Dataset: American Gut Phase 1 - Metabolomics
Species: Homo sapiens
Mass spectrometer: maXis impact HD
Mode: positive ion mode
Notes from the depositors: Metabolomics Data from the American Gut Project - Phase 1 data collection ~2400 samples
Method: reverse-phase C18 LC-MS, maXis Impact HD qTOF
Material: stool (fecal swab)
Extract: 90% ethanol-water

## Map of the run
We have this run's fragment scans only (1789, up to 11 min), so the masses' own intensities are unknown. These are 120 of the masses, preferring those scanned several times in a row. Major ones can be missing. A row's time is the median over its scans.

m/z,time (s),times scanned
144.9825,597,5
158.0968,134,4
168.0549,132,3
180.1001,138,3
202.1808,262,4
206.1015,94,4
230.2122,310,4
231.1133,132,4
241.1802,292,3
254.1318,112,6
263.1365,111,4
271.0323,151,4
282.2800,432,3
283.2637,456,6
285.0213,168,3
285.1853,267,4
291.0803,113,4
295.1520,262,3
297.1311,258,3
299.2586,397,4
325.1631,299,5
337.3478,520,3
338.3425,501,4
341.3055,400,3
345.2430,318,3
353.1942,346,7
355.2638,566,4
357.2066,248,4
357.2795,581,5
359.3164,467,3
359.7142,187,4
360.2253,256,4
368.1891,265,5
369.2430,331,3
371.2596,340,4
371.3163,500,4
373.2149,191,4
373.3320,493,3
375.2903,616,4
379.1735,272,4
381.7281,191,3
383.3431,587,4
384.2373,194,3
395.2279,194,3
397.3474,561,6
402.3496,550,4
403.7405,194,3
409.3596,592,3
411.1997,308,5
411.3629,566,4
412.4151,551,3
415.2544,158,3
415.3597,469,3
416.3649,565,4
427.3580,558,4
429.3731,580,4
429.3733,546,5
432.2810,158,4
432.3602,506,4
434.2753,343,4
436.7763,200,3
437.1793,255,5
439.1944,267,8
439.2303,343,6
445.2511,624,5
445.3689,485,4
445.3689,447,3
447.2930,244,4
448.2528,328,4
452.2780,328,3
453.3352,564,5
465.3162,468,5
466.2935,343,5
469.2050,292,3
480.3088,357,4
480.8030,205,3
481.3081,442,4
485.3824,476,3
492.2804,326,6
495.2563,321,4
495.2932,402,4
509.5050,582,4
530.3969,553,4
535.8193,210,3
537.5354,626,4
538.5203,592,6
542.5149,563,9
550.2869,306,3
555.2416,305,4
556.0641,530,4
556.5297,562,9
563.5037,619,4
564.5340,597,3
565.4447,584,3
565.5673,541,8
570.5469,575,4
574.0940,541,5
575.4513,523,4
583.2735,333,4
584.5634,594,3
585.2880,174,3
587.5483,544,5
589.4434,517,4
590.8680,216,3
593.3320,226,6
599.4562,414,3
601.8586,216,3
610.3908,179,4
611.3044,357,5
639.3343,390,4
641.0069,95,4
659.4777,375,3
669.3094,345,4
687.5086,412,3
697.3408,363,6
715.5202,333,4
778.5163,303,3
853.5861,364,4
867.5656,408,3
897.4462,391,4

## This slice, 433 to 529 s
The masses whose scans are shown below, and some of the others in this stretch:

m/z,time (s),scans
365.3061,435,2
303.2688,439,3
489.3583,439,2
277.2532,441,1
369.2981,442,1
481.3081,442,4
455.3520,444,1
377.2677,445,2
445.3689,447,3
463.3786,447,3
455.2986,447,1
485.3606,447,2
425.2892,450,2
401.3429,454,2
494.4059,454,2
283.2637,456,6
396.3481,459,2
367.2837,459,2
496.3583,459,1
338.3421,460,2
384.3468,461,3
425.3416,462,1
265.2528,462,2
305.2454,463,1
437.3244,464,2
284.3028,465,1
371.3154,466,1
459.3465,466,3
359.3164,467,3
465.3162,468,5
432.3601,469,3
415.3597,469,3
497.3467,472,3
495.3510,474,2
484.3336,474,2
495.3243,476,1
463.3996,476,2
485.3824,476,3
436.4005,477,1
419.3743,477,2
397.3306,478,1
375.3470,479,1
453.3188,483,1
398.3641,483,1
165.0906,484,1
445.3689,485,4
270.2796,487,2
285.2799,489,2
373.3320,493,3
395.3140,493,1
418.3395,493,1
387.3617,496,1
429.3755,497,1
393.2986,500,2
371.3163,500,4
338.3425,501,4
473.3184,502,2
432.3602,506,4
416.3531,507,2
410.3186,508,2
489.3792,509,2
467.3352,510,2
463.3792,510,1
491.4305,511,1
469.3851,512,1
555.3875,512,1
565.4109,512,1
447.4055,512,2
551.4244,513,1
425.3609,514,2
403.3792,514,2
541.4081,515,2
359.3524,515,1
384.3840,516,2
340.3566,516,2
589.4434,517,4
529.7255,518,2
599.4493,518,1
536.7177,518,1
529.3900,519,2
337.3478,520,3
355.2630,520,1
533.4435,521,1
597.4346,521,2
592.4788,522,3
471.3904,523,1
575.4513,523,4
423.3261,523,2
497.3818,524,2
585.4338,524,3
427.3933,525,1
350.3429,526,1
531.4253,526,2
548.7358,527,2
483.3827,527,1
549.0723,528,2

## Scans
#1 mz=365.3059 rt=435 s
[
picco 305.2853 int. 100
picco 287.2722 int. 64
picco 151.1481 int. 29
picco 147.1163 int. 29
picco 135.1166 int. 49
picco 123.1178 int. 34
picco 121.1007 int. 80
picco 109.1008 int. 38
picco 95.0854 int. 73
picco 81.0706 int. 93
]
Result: Ion formula C23H41O3+; adduct and structure open.
Fragment ions: 81.0706 C6H9+; 95.0854 C7H11+; 109.1008 C8H13+; 121.1007 C9H13+; 123.1178 C9H15+; 135.1166 C10H15+; 147.1163 C11H15+; 151.1481 C11H19+; 287.2722 C21H35+; 305.2853 C21H37O+

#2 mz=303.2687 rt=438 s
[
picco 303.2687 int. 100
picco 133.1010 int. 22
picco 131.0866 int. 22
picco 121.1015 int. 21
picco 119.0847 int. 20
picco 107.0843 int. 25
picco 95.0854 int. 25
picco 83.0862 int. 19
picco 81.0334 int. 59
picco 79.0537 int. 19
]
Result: Ion formula C21H35O+; adduct and structure open.
Fragment ions: 79.0537 C6H7+; 81.0334 C5H5O+; 83.0862 C6H11+; 95.0854 C7H11+; 119.0847 C9H11+; 121.1015 C9H13+; 131.0866 C10H11+; 133.1010 C10H13+; 303.2687 C21H35O+ precursor
Chance of each structure for C21H34O [M+H]+: 0.11 2-[(8Z,11Z)-heptadeca-8,11-dienyl]furan, CCCCCC=CCC=CCCCCCCCc1ccco1; 0.89 not listed

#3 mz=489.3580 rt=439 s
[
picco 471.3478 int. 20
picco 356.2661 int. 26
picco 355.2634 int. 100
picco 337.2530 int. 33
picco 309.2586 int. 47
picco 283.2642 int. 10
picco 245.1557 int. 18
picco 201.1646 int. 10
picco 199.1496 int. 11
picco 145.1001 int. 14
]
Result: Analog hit: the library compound | CC(CCC(=O)OCC=CCO)C1CCC2C3CCC4CC(O)CCC4(C)C3CC(=O)C12C | [M+H]+ | delta +28.0313 | +C2H4. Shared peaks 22, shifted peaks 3. Ion C30H49O5+, neutral C30H48O5. The formula is firmer than the structure.
Fragment ions: 201.1646 C15H21+; 309.2586 C23H33+; 355.2634 C24H35O2+; 471.3478 C30H47O4+

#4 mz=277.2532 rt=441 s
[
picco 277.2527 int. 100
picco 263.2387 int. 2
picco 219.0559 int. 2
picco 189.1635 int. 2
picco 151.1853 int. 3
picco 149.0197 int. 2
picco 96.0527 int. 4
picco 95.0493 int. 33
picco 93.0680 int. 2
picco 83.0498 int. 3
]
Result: Ion C19H33O+, likely [M+H]+ of C19H32O; structure open.
Fragment ions: 83.0498 C5H7O+; 95.0493 C6H7O+; 189.1635 C14H21+; 263.2387 C18H31O+; 277.2527 C19H33O+ precursor
Chance of each structure for C19H32O [M+H]+: 0.37 3-tridecylphenol, CCCCCCCCCCCCCc1cccc(O)c1; 0.10 2-[(E)-pentadec-1-enyl]furan, CCCCCCCCCCCCCC=Cc1ccco1; 0.53 not listed

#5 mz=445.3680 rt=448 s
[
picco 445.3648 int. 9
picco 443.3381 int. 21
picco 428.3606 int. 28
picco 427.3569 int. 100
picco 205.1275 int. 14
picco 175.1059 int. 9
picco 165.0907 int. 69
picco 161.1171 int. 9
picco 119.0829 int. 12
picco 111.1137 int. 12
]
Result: Ion formula C29H49O3+; adduct and structure open.
Fragment ions: 161.1171 C8H17O3+; 165.0907 C10H13O2+; 427.3569 C29H47O2+; 445.3648 C29H49O3+ precursor

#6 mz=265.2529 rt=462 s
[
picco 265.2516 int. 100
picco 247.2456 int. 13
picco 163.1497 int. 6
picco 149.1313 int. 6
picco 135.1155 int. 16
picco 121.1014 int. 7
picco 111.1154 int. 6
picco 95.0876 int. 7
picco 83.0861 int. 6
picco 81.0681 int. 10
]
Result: Ion formula C18H33O+; adduct and structure open. This scan alone may not settle the call.

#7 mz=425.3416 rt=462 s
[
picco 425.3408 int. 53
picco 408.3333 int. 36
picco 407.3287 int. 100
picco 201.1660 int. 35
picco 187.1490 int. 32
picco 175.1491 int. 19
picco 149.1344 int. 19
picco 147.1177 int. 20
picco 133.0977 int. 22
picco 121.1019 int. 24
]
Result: Ion formula probably C29H45O2+. This scan alone may not settle the call.

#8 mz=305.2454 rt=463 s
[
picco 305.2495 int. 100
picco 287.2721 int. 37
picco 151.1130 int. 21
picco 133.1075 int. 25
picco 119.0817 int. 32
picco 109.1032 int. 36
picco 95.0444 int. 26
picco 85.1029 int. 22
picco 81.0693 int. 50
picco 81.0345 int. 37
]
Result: Ion formula C18H34NaO2+; adduct and structure open. Another ion of the same compound would help confirm this.

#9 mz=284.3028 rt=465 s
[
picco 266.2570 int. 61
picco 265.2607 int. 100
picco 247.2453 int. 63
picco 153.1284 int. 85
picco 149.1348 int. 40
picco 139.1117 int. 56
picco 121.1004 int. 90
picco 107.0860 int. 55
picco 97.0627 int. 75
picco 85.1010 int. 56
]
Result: Formula: undetermined. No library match.

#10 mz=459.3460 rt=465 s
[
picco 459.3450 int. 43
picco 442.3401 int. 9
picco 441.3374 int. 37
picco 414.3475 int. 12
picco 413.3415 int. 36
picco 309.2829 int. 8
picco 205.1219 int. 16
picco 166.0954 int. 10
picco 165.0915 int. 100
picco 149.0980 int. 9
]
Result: Ion C29H47O4+, likely [M+H]+ of C29H46O4; structure open. Class: Prenol lipids.
Fragment ions: 165.0915 C10H13O2+; 205.1219 C13H17O2+; 413.3415 C28H45O2+; 441.3374 C29H45O3+; 459.3450 C29H47O4+ precursor

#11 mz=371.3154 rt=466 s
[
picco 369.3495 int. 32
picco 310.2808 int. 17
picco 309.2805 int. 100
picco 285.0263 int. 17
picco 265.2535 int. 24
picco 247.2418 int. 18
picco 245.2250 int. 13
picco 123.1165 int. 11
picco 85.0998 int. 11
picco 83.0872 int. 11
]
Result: Ion formula C22H43O4+; adduct and structure open.
Fragment ions: 123.1165 C9H15+; 265.2535 C18H33O+; 309.2805 C20H37O2+

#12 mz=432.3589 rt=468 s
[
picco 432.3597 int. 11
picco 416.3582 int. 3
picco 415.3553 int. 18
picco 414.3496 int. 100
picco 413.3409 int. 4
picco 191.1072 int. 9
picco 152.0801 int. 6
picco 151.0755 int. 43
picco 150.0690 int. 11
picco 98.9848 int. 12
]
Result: Ion formula probably C26H46N3O2+. This scan alone may not settle the call.
Fragment ions: 151.0755 C9H11O2+; 191.1072 C12H15O2+; 414.3496 C26H44N3O+; 432.3597 C26H46N3O2+ precursor

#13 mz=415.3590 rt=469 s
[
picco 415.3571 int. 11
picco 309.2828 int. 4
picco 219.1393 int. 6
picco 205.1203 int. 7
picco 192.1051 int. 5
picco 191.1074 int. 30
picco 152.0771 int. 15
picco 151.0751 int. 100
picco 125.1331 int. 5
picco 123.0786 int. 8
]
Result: Ion formula C28H47O2+; adduct and structure open. This scan alone may not settle the call.
Fragment ions: 125.1331 C9H17+; 151.0751 C9H11O2+; 191.1074 C12H15O2+; 219.1393 C14H19O2+; 415.3571 C28H47O2+ precursor
Chance of each structure for C28H46O2 [M+H]+: 0.08 CC(=CCCC1(C)CCc2cc(O)c(C)c(C)c2O1)CCCC(C)CCCC(C)C; 0.07 dehydro-gamma-tocopherol, Cc1c(O)cc2c(c1C)OC(C)(CCCC(C)CCCC(C)CCCC(C)C)C=C2; 0.07 CC(=CCCC(C)CCCC1(C)CCc2cc(O)c(C)c(C)c2O1)CCCC(C)C; 0.07 CC(C)=CCCC(C)CCCC(C)CCCC1(C)CCc2cc(O)c(C)c(C)c2O1; 0.05 CC(=CCCC(C)CCCC1(C)CCc2c(C)c(O)cc(C)c2O1)CCCC(C)C; 0.66 not listed

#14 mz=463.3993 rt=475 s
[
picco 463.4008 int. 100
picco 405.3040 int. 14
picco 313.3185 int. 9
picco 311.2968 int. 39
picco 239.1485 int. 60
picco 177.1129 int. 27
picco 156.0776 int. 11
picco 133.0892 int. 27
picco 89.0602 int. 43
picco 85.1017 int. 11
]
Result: Ion C26H55O6+, likely [M+H]+ of C26H54O6; structure open.
Fragment ions: 85.1017 C6H13+; 239.1485 C10H23O6+; 463.4008 C26H55O6+ precursor

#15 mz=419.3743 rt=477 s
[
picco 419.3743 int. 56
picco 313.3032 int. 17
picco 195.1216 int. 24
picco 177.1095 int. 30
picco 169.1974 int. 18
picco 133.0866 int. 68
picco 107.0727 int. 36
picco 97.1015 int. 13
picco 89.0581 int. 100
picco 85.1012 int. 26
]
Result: Ion formula probably C24H51O5+. This scan alone may not settle the call.

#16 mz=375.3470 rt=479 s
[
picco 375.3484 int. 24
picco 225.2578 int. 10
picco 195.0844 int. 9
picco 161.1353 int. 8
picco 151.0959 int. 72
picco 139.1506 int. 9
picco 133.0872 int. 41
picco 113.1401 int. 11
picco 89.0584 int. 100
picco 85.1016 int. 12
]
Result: Ion formula probably C22H47O4+. This scan alone may not settle the call.

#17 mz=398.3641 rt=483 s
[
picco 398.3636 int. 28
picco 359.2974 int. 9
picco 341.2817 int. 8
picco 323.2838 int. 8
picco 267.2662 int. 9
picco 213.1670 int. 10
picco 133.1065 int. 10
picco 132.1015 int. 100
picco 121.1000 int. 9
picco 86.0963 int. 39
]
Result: [M+H]+ of C24H47NO3; a weak lead is 4-methyl-2-(octadecanoylamino)pentanoic acid, CCCCCCCCCCCCCCCCCC(=O)NC(CC(C)C)C(=O)O or something close to it.
Fragment ions: 86.0963 C5H12N+; 132.1015 C6H14NO2+; 398.3636 C24H48NO3+ precursor
Chance of each structure for C24H47NO3 [M+H]+: 0.15 4-methyl-2-(octadecanoylamino)pentanoic acid, CCCCCCCCCCCCCCCCCC(=O)NC(CC(C)C)C(=O)O; 0.04 2-(octadecanoylamino)hexanoic acid, CCCCCCCCCCCCCCCCCC(=O)NC(CCCC)C(=O)O; 0.81 not listed

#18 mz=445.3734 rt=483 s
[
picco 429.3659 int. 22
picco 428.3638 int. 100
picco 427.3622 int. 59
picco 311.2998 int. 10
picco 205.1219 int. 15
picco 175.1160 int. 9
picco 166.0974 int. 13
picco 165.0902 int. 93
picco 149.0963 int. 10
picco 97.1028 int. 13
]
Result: Mass differences fit H2O to 427.3622. Fragments with one fitting formula: 166.0974 C8H12N3O+. Formula: undetermined. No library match.

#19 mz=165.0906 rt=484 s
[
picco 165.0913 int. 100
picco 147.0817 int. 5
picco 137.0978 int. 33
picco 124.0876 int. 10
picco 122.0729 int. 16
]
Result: Ion C10H13O2+, likely [M+H]+ of C10H12O2; structure open.

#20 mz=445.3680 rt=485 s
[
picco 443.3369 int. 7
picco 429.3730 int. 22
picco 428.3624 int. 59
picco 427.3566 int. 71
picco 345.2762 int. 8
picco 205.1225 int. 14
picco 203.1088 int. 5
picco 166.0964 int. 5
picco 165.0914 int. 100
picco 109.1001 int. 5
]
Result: Ion C29H49O3+, likely [M+H]+ of C29H48O3; structure open. This scan alone may not settle the call.
Fragment ions: 165.0914 C10H13O2+; 205.1225 C13H17O2+; 427.3566 C29H47O2+

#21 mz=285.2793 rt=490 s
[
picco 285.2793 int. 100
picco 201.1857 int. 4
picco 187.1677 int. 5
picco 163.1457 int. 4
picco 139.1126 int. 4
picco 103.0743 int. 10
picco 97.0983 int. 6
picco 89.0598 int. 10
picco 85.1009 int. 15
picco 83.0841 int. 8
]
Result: Ion formula C18H37O2+; adduct and structure open.

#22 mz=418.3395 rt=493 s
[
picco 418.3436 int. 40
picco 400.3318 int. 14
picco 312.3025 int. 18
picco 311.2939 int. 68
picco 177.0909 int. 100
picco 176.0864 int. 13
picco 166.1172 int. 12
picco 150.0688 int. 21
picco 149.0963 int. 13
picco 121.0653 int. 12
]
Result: Fragments with one fitting formula: 121.0653 C8H9O+. Formula: undetermined. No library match.

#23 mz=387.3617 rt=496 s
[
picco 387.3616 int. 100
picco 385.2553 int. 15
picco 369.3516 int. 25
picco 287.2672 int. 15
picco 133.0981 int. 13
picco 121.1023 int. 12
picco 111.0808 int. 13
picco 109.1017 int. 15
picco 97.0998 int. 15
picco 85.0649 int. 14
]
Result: Ion formula probably C27H47O+.

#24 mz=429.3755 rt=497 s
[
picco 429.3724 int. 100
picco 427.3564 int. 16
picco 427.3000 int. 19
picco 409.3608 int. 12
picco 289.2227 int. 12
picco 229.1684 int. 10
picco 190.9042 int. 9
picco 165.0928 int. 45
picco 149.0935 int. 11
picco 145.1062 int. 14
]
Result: Ion formula C29H49O2+; adduct and structure open. This scan alone may not settle the call.

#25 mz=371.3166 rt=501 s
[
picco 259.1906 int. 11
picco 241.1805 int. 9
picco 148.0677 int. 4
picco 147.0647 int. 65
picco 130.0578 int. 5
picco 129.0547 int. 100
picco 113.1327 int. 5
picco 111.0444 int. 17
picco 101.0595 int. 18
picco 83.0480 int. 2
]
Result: [M+H]+ of Di(2-ethylhexyl) adipate (C22H42O4); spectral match. CCCCC(CC)COC(=O)CCCCC(=O)OCC(CC)CCCC.
Fragment ions: 101.0595 C5H9O2+; 111.0444 C6H7O2+; 129.0547 C6H9O3+; 147.0647 C6H11O4+; 241.1805 C14H25O3+ (*C(=O)CCCCC(=O)OCC(CC)CCCC); 259.1906 C14H27O4+ (*OC(=O)CCCCC(=O)OCC(CC)CCCC)

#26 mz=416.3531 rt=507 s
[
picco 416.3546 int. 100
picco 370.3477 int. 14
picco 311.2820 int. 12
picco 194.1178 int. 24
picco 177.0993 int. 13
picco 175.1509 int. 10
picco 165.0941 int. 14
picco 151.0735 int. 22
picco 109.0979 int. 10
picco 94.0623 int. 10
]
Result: Ion formula probably C27H46NO2+.

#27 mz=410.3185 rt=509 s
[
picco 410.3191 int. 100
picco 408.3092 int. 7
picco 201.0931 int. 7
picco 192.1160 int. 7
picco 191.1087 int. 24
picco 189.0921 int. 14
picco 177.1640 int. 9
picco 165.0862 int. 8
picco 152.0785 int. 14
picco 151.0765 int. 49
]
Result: Fragments with one fitting formula: 151.0765 C9H11O2+. Formula: undetermined. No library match.

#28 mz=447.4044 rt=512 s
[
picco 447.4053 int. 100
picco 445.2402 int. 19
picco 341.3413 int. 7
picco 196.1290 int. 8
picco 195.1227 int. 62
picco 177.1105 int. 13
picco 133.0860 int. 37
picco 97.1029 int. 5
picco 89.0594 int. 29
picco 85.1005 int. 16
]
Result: Ion C26H55O5+, likely [M+H]+ of C26H54O5; structure open.
Fragment ions: 85.1005 C6H13+; 195.1227 C8H19O5+; 341.3413 C22H45O2+; 447.4053 C26H55O5+ precursor
Chance of each structure for C26H54O5 [M+H]+: 0.49 2-[2-[2-(2-octadecoxyethoxy)ethoxy]ethoxy]ethanol, CCCCCCCCCCCCCCCCCCOCCOCCOCCOCCO; 0.51 not listed

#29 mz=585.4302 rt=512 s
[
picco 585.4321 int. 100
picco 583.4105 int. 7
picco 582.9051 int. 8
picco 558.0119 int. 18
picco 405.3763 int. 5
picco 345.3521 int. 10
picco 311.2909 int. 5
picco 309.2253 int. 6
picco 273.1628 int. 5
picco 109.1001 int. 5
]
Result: Ion formula probably C31H62NaO8+. This scan alone may not settle the call.

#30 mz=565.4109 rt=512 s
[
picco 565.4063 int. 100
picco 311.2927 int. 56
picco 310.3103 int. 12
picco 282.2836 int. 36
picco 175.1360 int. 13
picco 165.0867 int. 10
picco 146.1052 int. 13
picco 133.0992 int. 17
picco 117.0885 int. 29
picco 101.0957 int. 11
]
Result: Formula: undetermined. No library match.

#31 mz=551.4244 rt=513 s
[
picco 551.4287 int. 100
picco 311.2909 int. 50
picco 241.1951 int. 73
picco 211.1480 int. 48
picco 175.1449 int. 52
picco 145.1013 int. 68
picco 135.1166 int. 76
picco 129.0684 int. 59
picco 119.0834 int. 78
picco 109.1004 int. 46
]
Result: Ion formula probably C40H55O+.

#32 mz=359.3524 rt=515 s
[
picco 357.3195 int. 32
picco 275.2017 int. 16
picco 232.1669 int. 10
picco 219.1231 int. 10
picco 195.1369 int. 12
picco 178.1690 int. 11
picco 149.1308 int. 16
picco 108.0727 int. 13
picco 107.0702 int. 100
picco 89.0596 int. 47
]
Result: Ion C22H47O3+, likely [M+H]+ of C22H46O3; structure open. This scan alone may not settle the call.
Fragment ions: 107.0702 C4H11O3+
Chance of each structure for C22H46O3 [M+H]+: 0.46 2-(2-octadecoxyethoxy)ethanol, CCCCCCCCCCCCCCCCCCOCCOCCO; 0.03 2-[2-(16-methylheptadecoxy)ethoxy]ethanol, CC(C)CCCCCCCCCCCCCCCOCCOCCO; 0.03 2-methoxy-3-octadecoxypropan-1-ol, CCCCCCCCCCCCCCCCCCOCC(CO)OC; 0.48 not listed

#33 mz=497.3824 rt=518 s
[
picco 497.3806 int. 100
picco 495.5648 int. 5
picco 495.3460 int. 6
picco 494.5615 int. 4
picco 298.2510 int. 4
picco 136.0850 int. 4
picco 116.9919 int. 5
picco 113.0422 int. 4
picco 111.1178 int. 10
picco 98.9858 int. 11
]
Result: Fragments with one fitting formula: 111.1178 C8H15+. Formula: undetermined. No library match.

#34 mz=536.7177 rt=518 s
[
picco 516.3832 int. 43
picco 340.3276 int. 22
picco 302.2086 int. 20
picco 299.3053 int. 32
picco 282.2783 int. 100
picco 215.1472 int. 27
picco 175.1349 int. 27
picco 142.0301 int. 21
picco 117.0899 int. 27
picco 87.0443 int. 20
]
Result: Fragments with one fitting formula: 87.0443 C4H7O2+. Formula: undetermined. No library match.

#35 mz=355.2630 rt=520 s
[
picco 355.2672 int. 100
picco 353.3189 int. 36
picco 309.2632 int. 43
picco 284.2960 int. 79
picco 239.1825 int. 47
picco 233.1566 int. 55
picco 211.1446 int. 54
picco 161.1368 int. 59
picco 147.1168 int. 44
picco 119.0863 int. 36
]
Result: Ion formula probably C24H35O2+.

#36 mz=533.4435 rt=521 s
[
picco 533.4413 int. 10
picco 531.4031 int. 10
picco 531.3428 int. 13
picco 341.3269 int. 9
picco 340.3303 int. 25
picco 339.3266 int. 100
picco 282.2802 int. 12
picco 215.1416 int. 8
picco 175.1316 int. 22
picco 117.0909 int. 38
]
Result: Ion C30H61O7+, likely [M+H]+ of C30H60O7; structure open. This scan alone may not settle the call.
Fragment ions: 117.0909 C6H13O2+; 339.3266 C22H43O2+; 533.4413 C30H61O7+ precursor
Chance of each structure for C30H60O7 [M+H]+: 0.16 CCCCCCCCCCCCCCCCCCCC(=O)OCCOCCOCCOCCOCCO (in silico); 0.84 not listed

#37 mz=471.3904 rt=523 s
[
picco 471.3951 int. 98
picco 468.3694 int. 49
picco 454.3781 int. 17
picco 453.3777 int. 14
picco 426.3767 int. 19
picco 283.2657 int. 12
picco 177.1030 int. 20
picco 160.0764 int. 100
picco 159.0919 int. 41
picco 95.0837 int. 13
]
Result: Fragments with one fitting formula: 159.0919 C10H11N2+. Possible markers: 159.0919 (tryptophan immonium). Tentative formulas, best first: C25H51N4O4+ 0.20. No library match.

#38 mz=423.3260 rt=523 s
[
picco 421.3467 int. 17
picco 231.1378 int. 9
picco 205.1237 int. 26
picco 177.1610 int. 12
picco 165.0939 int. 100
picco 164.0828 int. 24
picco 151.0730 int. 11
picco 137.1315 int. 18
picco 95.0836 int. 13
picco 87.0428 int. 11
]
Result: Ion formula probably C29H43O2+. Much of the strong signal is not assigned to this ion.

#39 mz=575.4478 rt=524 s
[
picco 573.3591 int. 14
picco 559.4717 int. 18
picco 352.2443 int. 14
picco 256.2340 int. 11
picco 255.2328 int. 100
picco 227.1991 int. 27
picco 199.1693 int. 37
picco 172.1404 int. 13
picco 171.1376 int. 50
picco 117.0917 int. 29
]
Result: Ion formula probably C32H63O8+. This scan alone may not settle the call.
Fragment ions: 117.0917 C6H13O2+; 171.1376 C10H19O2+; 199.1693 C12H23O2+; 255.2328 C16H31O2+

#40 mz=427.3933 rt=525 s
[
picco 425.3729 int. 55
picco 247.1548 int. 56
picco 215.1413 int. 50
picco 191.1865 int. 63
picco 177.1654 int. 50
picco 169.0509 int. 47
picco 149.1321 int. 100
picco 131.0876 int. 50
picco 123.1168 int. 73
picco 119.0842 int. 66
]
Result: Ion formula C30H51O+; adduct and structure open.

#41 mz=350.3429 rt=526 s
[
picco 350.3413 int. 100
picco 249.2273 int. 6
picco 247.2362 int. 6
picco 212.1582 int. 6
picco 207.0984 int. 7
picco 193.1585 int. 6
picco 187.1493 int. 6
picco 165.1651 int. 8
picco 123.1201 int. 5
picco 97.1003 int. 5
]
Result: Ion formula probably C23H44NO+. This scan alone may not settle the call.

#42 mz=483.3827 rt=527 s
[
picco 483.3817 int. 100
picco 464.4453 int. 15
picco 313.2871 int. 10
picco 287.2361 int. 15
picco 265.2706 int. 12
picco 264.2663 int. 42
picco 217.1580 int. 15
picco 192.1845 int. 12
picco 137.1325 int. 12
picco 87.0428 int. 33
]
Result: Ion formula probably C32H51O3+.

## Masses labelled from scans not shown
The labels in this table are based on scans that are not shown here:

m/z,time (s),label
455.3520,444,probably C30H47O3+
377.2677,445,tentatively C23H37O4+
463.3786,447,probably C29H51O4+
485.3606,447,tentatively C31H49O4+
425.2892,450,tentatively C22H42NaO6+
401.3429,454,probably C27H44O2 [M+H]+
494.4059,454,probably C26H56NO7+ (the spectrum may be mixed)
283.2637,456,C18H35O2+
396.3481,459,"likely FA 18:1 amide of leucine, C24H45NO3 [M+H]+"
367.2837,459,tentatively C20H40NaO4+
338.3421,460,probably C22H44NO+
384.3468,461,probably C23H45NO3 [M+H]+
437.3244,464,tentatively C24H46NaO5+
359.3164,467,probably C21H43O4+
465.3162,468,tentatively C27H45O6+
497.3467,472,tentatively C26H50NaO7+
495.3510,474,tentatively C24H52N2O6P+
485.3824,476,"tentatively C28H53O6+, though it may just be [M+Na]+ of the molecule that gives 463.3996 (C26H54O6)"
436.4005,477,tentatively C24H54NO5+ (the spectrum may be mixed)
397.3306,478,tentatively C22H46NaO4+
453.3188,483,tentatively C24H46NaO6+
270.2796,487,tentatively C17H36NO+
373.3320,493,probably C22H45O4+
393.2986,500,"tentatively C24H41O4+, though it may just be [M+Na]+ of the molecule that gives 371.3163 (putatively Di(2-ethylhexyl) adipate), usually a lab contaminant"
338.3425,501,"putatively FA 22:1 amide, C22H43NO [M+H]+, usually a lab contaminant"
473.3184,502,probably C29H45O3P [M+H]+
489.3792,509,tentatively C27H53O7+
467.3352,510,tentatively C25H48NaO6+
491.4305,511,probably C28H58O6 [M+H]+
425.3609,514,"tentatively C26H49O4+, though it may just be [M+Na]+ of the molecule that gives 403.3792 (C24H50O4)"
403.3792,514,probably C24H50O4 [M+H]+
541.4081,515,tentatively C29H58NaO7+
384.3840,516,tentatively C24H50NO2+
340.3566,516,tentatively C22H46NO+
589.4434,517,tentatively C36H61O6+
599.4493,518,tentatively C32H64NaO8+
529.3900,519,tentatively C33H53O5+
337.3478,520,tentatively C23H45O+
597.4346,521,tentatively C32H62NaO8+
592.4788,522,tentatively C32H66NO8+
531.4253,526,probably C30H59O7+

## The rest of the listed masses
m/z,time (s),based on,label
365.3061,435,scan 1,C23H41O3+
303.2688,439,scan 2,C21H35O+
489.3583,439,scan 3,probably C30H48O5 [M+H]+
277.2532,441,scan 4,probably C19H32O [M+H]+
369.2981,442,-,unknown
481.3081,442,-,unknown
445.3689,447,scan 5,C29H49O3+
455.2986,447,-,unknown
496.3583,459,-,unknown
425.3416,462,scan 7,tentatively C29H45O2+
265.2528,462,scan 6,probably C18H33O+
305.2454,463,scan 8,probably C18H34NaO2+
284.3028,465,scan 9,unknown
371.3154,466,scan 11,C22H43O4+
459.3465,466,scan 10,probably C29H46O4 [M+H]+
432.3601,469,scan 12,tentatively C26H46N3O2+
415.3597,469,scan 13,probably C28H47O2+
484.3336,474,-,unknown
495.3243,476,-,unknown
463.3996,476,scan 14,probably C26H54O6 [M+H]+
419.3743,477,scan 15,tentatively C24H51O5+
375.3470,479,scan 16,tentatively C22H47O4+
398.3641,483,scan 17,"tentatively 4-methyl-2-(octadecanoylamino)pentanoic acid or an isomer, C24H47NO3 [M+H]+"
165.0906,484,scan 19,probably C10H12O2 [M+H]+
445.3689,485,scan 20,probably C29H48O3 [M+H]+
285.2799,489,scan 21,probably C18H37O2+
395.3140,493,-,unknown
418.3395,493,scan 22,unknown
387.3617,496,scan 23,tentatively C27H47O+
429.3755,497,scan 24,probably C29H49O2+
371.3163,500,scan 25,"putatively Di(2-ethylhexyl) adipate, C22H42O4 [M+H]+, usually a lab contaminant"
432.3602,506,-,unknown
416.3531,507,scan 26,tentatively C27H46NO2+
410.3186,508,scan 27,unknown
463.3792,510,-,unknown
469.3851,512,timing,probably [M+Na]+ of the molecule that gives 447.4055 (C26H54O5)
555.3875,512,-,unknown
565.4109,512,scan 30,unknown
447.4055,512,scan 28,probably C26H54O5 [M+H]+
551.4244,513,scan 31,tentatively C40H55O+
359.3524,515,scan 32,probably C22H46O3 [M+H]+
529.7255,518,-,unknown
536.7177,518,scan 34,unknown
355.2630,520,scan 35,tentatively C24H35O2+
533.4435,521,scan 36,probably C30H60O7 [M+H]+
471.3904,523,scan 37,unknown
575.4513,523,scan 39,tentatively C32H63O8+
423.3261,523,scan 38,tentatively C29H43O2+ (the spectrum may be mixed)
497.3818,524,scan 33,unknown
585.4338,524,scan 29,tentatively C31H62NaO8+
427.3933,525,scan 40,probably C30H51O+
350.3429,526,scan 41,tentatively C23H44NO+
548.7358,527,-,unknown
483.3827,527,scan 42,tentatively C32H51O3+
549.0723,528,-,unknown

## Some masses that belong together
- At 512 s, 2 masses probably come from one molecule, C26H54O5: 447.4055 [M+H]+ and 469.3851 [M+Na]+.